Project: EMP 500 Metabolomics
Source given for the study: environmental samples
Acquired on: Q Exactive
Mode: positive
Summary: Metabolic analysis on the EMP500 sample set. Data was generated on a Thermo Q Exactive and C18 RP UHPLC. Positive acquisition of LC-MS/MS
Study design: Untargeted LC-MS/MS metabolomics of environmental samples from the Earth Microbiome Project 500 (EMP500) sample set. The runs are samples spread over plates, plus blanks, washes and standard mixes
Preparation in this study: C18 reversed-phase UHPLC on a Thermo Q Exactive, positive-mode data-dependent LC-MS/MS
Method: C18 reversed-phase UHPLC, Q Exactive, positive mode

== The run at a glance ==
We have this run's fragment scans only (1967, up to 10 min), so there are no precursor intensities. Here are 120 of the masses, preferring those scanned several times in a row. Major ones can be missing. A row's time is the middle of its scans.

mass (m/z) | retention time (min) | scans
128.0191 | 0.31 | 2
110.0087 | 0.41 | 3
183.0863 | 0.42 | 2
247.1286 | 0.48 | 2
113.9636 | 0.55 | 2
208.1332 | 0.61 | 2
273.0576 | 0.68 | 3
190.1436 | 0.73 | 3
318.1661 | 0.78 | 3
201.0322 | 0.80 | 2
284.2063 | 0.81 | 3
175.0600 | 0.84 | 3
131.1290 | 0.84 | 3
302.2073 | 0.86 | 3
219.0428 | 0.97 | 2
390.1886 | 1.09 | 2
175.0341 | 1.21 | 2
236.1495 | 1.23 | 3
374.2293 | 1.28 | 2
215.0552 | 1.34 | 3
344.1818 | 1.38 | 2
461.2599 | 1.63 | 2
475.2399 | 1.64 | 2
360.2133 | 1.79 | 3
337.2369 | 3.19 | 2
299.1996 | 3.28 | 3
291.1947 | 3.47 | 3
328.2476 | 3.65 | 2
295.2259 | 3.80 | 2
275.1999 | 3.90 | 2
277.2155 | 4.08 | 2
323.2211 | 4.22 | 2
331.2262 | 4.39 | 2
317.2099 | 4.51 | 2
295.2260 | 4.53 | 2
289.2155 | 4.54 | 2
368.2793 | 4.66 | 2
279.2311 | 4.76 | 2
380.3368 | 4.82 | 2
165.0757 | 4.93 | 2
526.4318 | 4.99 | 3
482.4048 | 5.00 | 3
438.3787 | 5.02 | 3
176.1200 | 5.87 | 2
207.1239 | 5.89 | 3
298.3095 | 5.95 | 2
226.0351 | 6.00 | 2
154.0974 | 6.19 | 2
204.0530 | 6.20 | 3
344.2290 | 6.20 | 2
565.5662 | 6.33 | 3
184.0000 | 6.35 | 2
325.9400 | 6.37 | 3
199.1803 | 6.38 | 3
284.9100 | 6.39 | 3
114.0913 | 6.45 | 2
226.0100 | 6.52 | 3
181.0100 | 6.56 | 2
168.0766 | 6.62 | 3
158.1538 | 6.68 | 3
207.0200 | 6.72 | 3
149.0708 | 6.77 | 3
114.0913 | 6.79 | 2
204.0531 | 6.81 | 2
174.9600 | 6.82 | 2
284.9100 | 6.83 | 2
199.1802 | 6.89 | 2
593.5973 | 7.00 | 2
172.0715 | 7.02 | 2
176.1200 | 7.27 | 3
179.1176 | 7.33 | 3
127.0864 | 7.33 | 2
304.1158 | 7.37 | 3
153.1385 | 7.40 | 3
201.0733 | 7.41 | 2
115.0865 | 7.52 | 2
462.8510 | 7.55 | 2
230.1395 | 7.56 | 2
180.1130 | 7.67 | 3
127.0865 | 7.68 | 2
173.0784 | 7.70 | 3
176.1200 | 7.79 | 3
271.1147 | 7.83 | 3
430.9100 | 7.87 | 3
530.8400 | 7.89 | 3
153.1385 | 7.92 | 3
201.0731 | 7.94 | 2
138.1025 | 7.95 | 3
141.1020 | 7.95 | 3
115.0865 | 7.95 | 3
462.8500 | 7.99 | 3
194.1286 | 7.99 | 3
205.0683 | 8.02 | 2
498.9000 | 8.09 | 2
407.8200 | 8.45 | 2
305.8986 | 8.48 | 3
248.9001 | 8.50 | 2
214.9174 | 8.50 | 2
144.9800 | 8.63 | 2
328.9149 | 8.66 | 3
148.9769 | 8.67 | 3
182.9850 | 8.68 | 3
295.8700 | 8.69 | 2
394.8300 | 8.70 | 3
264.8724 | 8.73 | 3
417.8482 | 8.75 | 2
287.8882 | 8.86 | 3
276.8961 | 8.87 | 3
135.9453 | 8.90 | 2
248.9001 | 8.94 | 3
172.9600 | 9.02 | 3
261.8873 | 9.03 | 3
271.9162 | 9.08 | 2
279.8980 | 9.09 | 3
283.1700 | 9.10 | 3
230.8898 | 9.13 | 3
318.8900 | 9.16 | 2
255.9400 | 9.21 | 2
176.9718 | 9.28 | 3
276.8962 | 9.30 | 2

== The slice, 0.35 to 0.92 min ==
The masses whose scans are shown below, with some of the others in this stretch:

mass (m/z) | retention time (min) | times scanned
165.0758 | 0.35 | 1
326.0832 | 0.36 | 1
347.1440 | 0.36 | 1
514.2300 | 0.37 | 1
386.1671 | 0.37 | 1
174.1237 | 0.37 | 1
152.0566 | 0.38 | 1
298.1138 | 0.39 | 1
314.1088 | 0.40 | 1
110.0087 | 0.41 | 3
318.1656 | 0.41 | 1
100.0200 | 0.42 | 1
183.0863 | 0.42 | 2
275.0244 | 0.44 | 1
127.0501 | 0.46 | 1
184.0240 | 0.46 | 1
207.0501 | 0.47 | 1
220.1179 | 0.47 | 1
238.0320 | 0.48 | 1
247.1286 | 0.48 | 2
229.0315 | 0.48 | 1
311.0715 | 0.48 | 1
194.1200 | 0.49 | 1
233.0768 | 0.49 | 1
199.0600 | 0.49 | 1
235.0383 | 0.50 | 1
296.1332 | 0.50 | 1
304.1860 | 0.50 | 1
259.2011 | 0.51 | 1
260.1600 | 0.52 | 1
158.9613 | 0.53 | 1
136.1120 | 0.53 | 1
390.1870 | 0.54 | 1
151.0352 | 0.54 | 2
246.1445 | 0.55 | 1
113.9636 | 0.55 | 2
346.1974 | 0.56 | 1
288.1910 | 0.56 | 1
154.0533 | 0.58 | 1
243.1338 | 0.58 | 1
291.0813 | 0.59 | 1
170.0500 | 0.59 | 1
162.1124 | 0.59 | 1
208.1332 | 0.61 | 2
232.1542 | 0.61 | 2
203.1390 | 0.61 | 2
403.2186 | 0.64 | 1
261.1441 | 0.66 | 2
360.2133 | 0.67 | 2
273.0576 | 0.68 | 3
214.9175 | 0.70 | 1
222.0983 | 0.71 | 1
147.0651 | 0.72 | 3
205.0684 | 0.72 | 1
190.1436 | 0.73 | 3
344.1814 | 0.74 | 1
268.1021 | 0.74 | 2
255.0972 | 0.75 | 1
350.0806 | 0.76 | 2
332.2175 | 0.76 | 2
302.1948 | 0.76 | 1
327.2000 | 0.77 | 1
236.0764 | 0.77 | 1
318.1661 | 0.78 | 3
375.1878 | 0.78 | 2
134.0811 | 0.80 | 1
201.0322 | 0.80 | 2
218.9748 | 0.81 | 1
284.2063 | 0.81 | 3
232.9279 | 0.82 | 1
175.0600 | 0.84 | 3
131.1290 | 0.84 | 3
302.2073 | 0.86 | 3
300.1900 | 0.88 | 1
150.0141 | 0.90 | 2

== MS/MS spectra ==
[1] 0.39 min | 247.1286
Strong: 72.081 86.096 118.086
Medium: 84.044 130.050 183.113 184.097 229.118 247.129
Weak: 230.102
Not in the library, but it fragments like gamma-Glutamylleucine (CC(C)CC(NC(=O)CCC(N)C(=O)O)C(=O)O) offset by -14.0157 = -CH2. Ion C10H19N2O5+, neutral C10H18N2O5. The link is tentative.
Fragment ions:
  72.081 C4H10N+
  84.044 C4H6NO+
  86.096 C5H12N+
  118.086 C5H12NO2+
  130.050 C5H8NO3+
  184.097 C9H14NO3+ (CH5NO2 lost)
  229.118 C10H17N2O4+ (H2O lost)
  230.102 C10H16NO5+ (NH3 lost)
  247.129 C10H19N2O5+ precursor

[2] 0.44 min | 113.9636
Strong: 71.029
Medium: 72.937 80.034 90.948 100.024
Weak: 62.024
Likely iron adduct ion: FeC2H4NO+. A better scan would help confirm this. Estimated probability 0.95.

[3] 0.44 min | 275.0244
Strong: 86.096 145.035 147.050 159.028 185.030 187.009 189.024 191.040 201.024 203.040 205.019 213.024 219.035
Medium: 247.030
Neutral losses: CO to 247.030, C2H2O3 to 201.024, C3H2O3 to 189.024.

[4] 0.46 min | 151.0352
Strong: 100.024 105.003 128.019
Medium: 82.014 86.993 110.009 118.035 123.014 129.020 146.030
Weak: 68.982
Likely magnesium adduct ion: MgC5H7N2O2+. Estimated probability 0.79.

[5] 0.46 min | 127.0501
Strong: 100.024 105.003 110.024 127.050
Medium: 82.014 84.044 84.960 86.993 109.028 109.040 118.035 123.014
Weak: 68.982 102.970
[M+H]+ of C5H6N2O2, probably Thymine, Cc1cnc(O)nc1O.

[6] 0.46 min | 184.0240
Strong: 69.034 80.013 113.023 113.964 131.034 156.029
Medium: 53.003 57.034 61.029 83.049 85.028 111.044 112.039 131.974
Composition C7H6NO5+; not identified further. May be an in-source fragment. Estimated probability 0.96.
Fragment ions:
  53.003 C3HO+
  69.034 C4H5O+
  80.013 C4H2NO+
  85.028 C4H5O2+ (C3HNO3 lost)
  112.039 C5H6NO2+ (C2O3 lost)
  113.023 C5H5O3+ (C2HNO2 lost)
  156.029 C6H6NO4+ (CO lost)

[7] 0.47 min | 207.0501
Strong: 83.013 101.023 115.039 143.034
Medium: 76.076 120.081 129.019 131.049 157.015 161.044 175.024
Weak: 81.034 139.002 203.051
C7H11O7+; most likely C7H10O7 as [M+H]+. No structure assigned. Estimated probability 0.94.
Fragment ions:
  81.034 C5H5O+
  83.013 C4H3O2+
  101.023 C4H5O3+
  115.039 C5H7O3+ (C2H4O4 lost)
  129.019 C5H5O4+ (C2H6O3 lost)
  143.034 C6H7O4+ (CH2O2 + H2O lost)
  161.044 C6H9O5+ (CH2O2 lost)
  175.024 C6H7O6+ (CH4O lost)

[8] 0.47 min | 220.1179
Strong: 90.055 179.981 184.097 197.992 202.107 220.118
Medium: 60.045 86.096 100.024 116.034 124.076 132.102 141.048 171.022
C9H18NO5+; most likely C9H17NO5 as [M+H]+. No structure assigned. Estimated probability 0.98.
Possible structures for C9H17NO5 [M+H]+ (probability):
  pantothenic acid, CC(C)(CO)C(O)C(=O)NCCC(=O)O 0.17
  CC(C)(CO)C(O)C(=O)OCCC(N)=O 0.04
  not listed 0.79
Fragment ions:
  60.045 C2H6NO+
  86.096 C5H12N+
  90.055 C3H8NO2+
  116.034 C4H6NO3+
  124.076 C7H10NO+
  132.102 C6H14NO2+ (C3H4O3 lost)
  184.097 C9H14NO3+ (2 H2O lost)
  202.107 C9H16NO4+ (H2O lost)
  220.118 C9H18NO5+ precursor

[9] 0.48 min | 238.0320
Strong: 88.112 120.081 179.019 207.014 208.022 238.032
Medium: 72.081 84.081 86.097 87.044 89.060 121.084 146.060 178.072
Best ion formula, uncertain: C8H9NNaO6+. Another ion of the same compound would help confirm this.

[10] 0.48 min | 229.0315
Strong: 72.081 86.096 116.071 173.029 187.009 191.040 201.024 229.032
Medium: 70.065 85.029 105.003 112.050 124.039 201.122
Elutes with scan 7, and the two masses fit one molecule, C7H10O7, as [M+H]+ there and [M+Na]+ here. Without that clue: By mass alone: 124.039 C6H6NO2+, 85.029 C4H5O2+.

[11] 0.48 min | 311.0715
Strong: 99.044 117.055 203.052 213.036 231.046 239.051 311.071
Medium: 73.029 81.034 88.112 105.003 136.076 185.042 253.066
C9H15N2O10+ fits the precursor's mass; [M+H]+ of C9H14N2O10. Structure not assigned.
Fragment ions:
  73.029 C3H5O2+
  81.034 C5H5O+
  99.044 C5H7O2+
  117.055 C5H9O3+
  136.076 C8H10NO+
  203.052 C3H11N2O8+
  213.036 C4H9N2O8+ (C5H6O2 lost)
  231.046 C4H11N2O9+ (C5H4O lost)
  239.051 C6H11N2O8+ (C3H4O2 lost)
  253.066 C7H13N2O8+ (C2H2O2 lost)
  311.071 C9H15N2O10+ precursor

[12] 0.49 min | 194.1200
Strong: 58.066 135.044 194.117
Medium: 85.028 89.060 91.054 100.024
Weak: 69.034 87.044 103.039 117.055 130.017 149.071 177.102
C11H16NO2+; most likely C11H15NO2 as [M+H]+. No structure assigned. Estimated probability 0.77.
Possible structures for C11H15NO2 [M+H]+ (probability):
  Butyl 4-aminobenzoate, CCCCOC(=O)c1ccc(N)cc1 0.20
  pentyl pyridine-4-carboxylate, CCCCCOC(=O)c1ccncc1 0.04
  not listed 0.76
Fragment ions:
  58.066 C3H8N+
  69.034 C4H5O+
  85.028 C4H5O2+
  87.044 C4H7O2+
  91.054 C7H7+
  135.044 C8H7O2+ (C3H9N lost)
  194.117 C11H16NO2+ precursor

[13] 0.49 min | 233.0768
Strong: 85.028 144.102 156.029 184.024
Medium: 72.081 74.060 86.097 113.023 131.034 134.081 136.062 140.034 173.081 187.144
C8H13N2O6+; most likely C8H9NO6 as [M+NH4]+. No structure assigned. Estimated probability 0.90.
Fragment ions:
  72.081 C4H10N+
  74.060 C3H8NO+
  85.028 C4H5O2+
  86.097 C5H12N+
  113.023 C5H5O3+
  131.034 C5H7O4+
  134.081 C5H12NO3+ (C3HNO3 lost)
  140.034 C6H6NO3+ (C2H7NO3 lost)
  156.029 C6H6NO4+ (C2H7NO2 lost)
  184.024 C7H6NO5+

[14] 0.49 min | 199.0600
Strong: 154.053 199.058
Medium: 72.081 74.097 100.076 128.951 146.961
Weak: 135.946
Composition C9H11O5+; not identified further. A better scan would help confirm this. Some main peaks are unassigned, so the spectrum may be mixed.

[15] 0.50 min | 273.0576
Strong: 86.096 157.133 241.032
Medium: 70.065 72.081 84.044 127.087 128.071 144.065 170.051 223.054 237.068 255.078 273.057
Neutral losses: CH4O to 241.032. By mass alone: 84.044 C4H6NO+, 72.081 C4H10N+, 70.065 C4H8N+. Possible markers: 70.065 (proline immonium).

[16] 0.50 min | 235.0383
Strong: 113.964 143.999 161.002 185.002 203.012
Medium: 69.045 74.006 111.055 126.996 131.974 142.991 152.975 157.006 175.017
Best ion formula, uncertain: C7H11N2O5S+. Estimated probability 0.81.
Fragment ions:
  69.045 C3H5N2+
  74.006 C2H4NS+
  111.055 C5H7N2O+
  113.964 C3NO2S+
  126.996 C4H3N2OS+
  131.974 C3H2NO3S+
  142.991 C4H3N2O2S+ (C3H8O3 lost)
  143.999 C4H4N2O2S+•
  157.006 C5H5N2O2S+ (C2H6O3 lost)
  161.002 C4H5N2O3S+ (C3H6O2 lost)
  175.017 C5H7N2O3S+ (C2H4O2 lost)
  185.002 C6H5N2O3S+
  203.012 C6H7N2O4S+ (CH4O lost)

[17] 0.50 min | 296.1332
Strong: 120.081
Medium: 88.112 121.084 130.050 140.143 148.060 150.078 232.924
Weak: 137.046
By mass alone: 140.143 C9H18N+, 130.050 C5H8NO3+, 120.081 C8H10N+, 88.112 C5H14N+. Possible markers: 120.081 (phenylalanine immonium). Ranked ion formulas (unconfirmed): C11H22NO8+ 0.37.

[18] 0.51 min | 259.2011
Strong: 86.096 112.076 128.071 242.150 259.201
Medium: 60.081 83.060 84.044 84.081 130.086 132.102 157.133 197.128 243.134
Composition C13H27N2O3+; not identified further. Estimated probability 1.00.
Fragment ions:
  60.081 C3H10N+
  83.060 C4H7N2+
  84.044 C4H6NO+
  84.081 C5H10N+
  86.096 C5H12N+
  112.076 C6H10NO+
  128.071 C6H10NO2+
  130.086 C6H12NO2+
  132.102 C6H14NO2+
  157.133 C8H17N2O+
  197.128 C10H17N2O2+
  259.201 C13H27N2O3+ precursor

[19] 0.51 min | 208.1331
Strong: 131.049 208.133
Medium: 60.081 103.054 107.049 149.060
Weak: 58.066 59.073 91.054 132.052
Level 3: C12H17NO2 | [M+H]+ | Phenylalanine betaine or isomer | C[N+](C)(C)C(Cc1ccccc1)C(=O)[O-].
Fragment ions:
  60.081 C3H10N+
  107.049 C7H7O+
  131.049 C9H7O+
  149.060 C9H9O2+ (C3H9N lost)
  208.133 C12H18NO2+ precursor

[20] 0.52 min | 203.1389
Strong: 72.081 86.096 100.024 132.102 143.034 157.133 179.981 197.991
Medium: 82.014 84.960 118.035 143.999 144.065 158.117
C9H19N2O3+; most likely C9H18N2O3 as [M+H]+. No structure assigned. Estimated probability 0.87.
Possible structures for C9H18N2O3 [M+H]+ (probability):
  Ala-Ile, CCC(C)C(NC(=O)C(C)N)C(=O)O 0.22
  Ala-Leu, CC(C)CC(NC(=O)C(C)N)C(=O)O 0.14
  not listed 0.64
Fragment ions:
  72.081 C4H10N+
  86.096 C5H12N+
  132.102 C6H14NO2+ (C3H5NO lost)
  144.065 C6H10NO3+ (C3H9N lost)
  157.133 C8H17N2O+ (CH2O2 lost)
  158.117 C8H16NO2+ (CH3NO lost)

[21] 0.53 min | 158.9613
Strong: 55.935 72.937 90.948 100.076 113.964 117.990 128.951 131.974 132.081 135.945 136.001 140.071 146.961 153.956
Likely salt cluster ion. Estimated probability 0.80.

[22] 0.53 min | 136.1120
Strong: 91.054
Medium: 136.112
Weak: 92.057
Composition C9H14N+; not identified further. Estimated probability 1.00. Class: Benzene and substituted derivatives.
Fragment ions:
  91.054 C7H7+ (C2H7N lost)
  136.112 C9H14N+ precursor

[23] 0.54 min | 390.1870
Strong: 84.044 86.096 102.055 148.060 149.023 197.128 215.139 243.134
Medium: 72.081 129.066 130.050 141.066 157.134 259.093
Tentatively Leu-Glu-Glu, CC(C)CC(N)C(=O)NC(CCC(=O)O)C(=O)NC(CCC(=O)O)C(=O)O or a related isomer (C16H27N3O8, [M+H]+). Estimated probability 0.52.
Possible structures for C16H27N3O8 [M+H]+ (probability):
  Leu-Glu-Glu, CC(C)CC(N)C(=O)NC(CCC(=O)O)C(=O)NC(CCC(=O)O)C(=O)O 0.40
  Ile-Glu-Glu, CCC(C)C(N)C(=O)NC(CCC(=O)O)C(=O)NC(CCC(=O)O)C(=O)O 0.06
  not listed 0.54
Fragment ions:
  72.081 C4H10N+
  84.044 C4H6NO+
  86.096 C5H12N+
  102.055 C4H8NO2+
  129.066 C5H9N2O2+
  130.050 C5H8NO3+
  141.066 C6H9N2O2+
  148.060 C5H10NO4+
  149.023 C8H5O3+
  157.134 C8H17N2O+
  197.128 C10H17N2O2+
  215.139 C10H19N2O3+
  243.134 C11H19N2O4+
  259.093 C10H15N2O6+

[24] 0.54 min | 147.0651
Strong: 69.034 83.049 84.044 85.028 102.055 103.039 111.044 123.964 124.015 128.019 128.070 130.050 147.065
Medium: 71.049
Composition C6H11O4+; not identified further.

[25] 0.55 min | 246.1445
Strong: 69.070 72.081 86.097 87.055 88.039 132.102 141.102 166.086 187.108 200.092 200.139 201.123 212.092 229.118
C10H20N3O4+; most likely C10H19N3O4 as [M+H]+. No structure assigned. Estimated probability 0.96. Class: Carboxylic acids and derivatives.
Possible structures for C10H19N3O4 [M+H]+ (probability):
  Asparaginyl-Isoleucine, CCC(C)C(NC(=O)C(N)CC(N)=O)C(=O)O 0.18
  Asn-Leu, CC(C)CC(NC(=O)C(N)CC(N)=O)C(=O)O 0.04
  not listed 0.78
Fragment ions:
  69.070 C5H9+
  72.081 C4H10N+
  86.097 C5H12N+
  87.055 C3H7N2O+
  88.039 C3H6NO2+
  132.102 C6H14NO2+
  141.102 C7H13N2O+
  166.086 C9H12NO2+
  187.108 C8H15N2O3+ (C2H5NO lost)
  200.092 C9H14NO4+ (CH6N2 lost)
  200.139 C9H18N3O2+ (CH2O2 lost)
  201.123 C9H17N2O3+ (CH3NO lost)
  229.118 C10H17N2O4+ (NH3 lost)

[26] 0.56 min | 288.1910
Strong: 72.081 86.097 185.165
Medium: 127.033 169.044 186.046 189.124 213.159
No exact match. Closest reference: Leucylvaline, CC(C)CC(N)C(=O)NC(C(=O)O)C(C)C ([M+H]+ 231.1703), shifted by +57.0215 (+C2H3NO). So [M+H]+ of C13H25N3O4. The link is tentative.
Fragment ions:
  72.081 C4H10N+
  86.097 C5H12N+
  185.165 C10H21N2O+
  189.124 C8H17N2O3+ (C5H9NO lost)

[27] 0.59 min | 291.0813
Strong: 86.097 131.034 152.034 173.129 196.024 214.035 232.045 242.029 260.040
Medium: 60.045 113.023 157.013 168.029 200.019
Composition C10H15N2O8+; not identified further. Estimated probability 0.98.
Fragment ions:
  60.045 C2H6NO+
  86.097 C5H12N+
  113.023 C5H5O3+
  131.034 C5H7O4+
  152.034 C7H6NO3+
  157.013 C6H5O5+
  168.029 C7H6NO4+
  196.024 C8H6NO5+
  200.019 C7H6NO6+ (C3H9NO2 lost)
  214.035 C8H8NO6+ (C2H7NO2 lost)
  232.045 C8H10NO7+ (C2H5NO lost)
  242.029 C9H8NO7+
  260.040 C9H10NO8+ (CH5N lost)

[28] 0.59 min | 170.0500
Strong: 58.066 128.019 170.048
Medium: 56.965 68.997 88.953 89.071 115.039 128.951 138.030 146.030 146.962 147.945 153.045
By mass alone: 58.066 C3H8N+.

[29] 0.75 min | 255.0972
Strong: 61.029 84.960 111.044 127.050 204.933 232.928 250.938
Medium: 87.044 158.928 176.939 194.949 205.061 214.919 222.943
Best ion formula, uncertain: C11H15N2O5+. Estimated probability 0.85.
Fragment ions:
  61.029 C2H5O2+
  87.044 C4H7O2+
  111.044 C6H7O2+
  127.050 C5H7N2O2+
  205.061 C10H9N2O3+

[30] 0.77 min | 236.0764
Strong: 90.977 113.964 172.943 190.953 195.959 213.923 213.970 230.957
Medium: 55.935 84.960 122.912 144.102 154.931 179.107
Composition C8H14NO7+; not identified further. A better scan would help confirm this. Some main peaks are unassigned, so the spectrum may be mixed.

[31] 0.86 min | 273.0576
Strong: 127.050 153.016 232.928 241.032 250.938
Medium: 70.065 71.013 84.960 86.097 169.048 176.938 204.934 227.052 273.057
Composition C9H14NaO8+; not identified further. Another ion of the same compound would help confirm this. Some main peaks are unassigned, so the spectrum may be mixed.

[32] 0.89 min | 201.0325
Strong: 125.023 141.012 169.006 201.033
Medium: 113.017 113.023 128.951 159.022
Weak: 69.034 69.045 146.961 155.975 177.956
C7H9N2O3S+; most likely C7H8N2O3S as [M+H]+. No structure assigned. Estimated probability 0.82.
Fragment ions:
  69.034 C4H5O+
  69.045 C3H5N2+
  113.017 C4H5N2S+ (C3H4O3 lost)
  113.023 C5H5O3+ (C2H4N2S lost)
  125.023 C6H5O3+ (CH4N2S lost)
  141.012 C5H5N2OS+ (C2H4O2 lost)
  159.022 C5H7N2O2S+ (C2H2O lost)
  169.006 C6H5N2O2S+ (CH4O lost)
  201.033 C7H9N2O3S+ precursor

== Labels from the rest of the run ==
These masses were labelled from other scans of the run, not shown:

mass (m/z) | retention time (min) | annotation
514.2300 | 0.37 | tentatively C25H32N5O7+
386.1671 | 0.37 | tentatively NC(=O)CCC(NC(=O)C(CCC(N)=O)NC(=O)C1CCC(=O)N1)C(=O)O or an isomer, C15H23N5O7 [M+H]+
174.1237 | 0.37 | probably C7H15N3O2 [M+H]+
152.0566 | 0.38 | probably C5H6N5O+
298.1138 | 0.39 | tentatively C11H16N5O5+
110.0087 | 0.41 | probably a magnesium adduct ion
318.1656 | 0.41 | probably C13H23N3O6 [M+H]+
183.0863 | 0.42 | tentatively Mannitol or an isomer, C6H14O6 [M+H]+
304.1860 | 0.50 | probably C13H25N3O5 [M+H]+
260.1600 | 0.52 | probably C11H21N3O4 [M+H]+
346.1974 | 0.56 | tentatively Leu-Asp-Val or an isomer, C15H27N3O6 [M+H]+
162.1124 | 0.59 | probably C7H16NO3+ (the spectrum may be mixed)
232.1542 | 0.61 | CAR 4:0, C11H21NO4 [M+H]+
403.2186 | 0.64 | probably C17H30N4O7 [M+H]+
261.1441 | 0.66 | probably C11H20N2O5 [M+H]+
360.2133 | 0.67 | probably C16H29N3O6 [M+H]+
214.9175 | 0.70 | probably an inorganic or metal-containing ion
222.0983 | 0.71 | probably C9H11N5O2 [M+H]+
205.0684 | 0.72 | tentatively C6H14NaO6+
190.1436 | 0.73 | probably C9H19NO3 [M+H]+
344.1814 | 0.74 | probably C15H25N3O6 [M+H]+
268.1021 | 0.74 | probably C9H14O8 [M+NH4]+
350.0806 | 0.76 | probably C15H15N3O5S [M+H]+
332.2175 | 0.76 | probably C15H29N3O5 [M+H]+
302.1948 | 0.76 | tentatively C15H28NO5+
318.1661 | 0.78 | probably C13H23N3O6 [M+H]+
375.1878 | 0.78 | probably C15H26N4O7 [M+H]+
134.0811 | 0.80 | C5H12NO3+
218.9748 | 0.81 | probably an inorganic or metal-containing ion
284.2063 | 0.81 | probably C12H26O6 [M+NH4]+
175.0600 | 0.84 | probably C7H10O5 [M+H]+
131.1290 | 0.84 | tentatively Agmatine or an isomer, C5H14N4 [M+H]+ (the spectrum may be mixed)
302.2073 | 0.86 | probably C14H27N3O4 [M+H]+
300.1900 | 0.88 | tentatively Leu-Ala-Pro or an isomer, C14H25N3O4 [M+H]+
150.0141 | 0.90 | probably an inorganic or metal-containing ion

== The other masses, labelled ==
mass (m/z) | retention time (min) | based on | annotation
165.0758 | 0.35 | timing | probably [M+H-H2O]+ of the molecule that gives 183.0863 (tentatively Mannitol or an isomer)
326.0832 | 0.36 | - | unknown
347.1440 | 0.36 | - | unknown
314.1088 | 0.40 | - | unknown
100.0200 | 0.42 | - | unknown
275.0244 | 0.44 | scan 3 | unknown
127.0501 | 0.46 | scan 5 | likely Thymine, C5H6N2O2 [M+H]+
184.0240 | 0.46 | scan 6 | probably C7H6NO5+
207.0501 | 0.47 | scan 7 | probably C7H10O7 [M+H]+
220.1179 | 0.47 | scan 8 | probably C9H17NO5 [M+H]+
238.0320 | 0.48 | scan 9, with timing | probably [M+Na]+ of the molecule that gives 233.0768 (C8H9NO6)
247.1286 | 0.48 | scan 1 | C10H19N2O5+
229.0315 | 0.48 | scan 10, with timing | probably [M+Na]+ of the molecule that gives 207.0501 (C7H10O7)
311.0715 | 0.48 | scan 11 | probably C9H14N2O10 [M+H]+
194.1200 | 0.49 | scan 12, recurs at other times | probably C11H15NO2 [M+H]+ (perhaps background, or a peak's tail)
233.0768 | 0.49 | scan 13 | probably C8H9NO6 [M+NH4]+
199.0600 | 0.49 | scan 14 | probably C9H11O5+ (the spectrum may be mixed)
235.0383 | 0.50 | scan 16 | tentatively C7H11N2O5S+
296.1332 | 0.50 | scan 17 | unknown
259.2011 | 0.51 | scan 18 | C13H27N2O3+
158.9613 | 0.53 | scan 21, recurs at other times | probably a salt cluster ion (perhaps background, or a peak's tail)
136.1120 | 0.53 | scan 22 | C9H14N+
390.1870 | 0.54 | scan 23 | tentatively Leu-Glu-Glu or an isomer, C16H27N3O8 [M+H]+
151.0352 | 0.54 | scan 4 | probably a magnesium adduct ion
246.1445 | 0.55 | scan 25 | probably C10H19N3O4 [M+H]+
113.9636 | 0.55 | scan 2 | probably an iron adduct ion
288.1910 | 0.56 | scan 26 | probably C13H25N3O4 [M+H]+
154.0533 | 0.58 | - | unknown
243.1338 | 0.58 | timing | probably [M+H-NH3]+ of the molecule that gives 260.1600 (C11H21N3O4)
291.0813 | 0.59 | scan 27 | C10H15N2O8+
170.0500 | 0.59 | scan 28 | unknown
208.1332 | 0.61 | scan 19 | tentatively Phenylalanine betaine or an isomer, C12H17NO2 [M+H]+
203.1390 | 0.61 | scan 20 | probably C9H18N2O3 [M+H]+
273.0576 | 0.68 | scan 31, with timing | probably [M+Na]+ of the molecule that gives 268.1021 (C9H14O8)
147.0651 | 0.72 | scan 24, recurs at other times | probably C6H11O4+ (perhaps background, or a peak's tail)
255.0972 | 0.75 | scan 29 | tentatively C11H15N2O5+
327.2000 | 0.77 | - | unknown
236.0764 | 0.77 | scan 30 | probably C8H14NO7+ (the spectrum may be mixed)
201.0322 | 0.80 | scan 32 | probably C7H8N2O3S [M+H]+
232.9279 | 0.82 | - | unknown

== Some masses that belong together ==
- At 0.42 min, 2 masses probably come from one molecule, tentatively Mannitol or an isomer (C6H14O6): 183.0863 [M+H]+ and 165.0758 [M+H-H2O]+.
- At 0.47 min, 2 masses probably come from one molecule, C7H10O7: 207.0501 [M+H]+ and 229.0315 [M+Na]+.
- At 0.49 min, 2 masses probably come from one molecule, C8H9NO6: 233.0768 [M+NH4]+ and 238.0320 [M+Na]+.
- At 0.52 min, 2 masses probably come from one molecule, C11H21N3O4: 260.1600 [M+H]+ and 243.1338 [M+H-NH3]+.
- At 0.74 min, 2 masses probably come from one molecule, C9H14O8: 268.1021 [M+NH4]+ and 273.0576 [M+Na]+.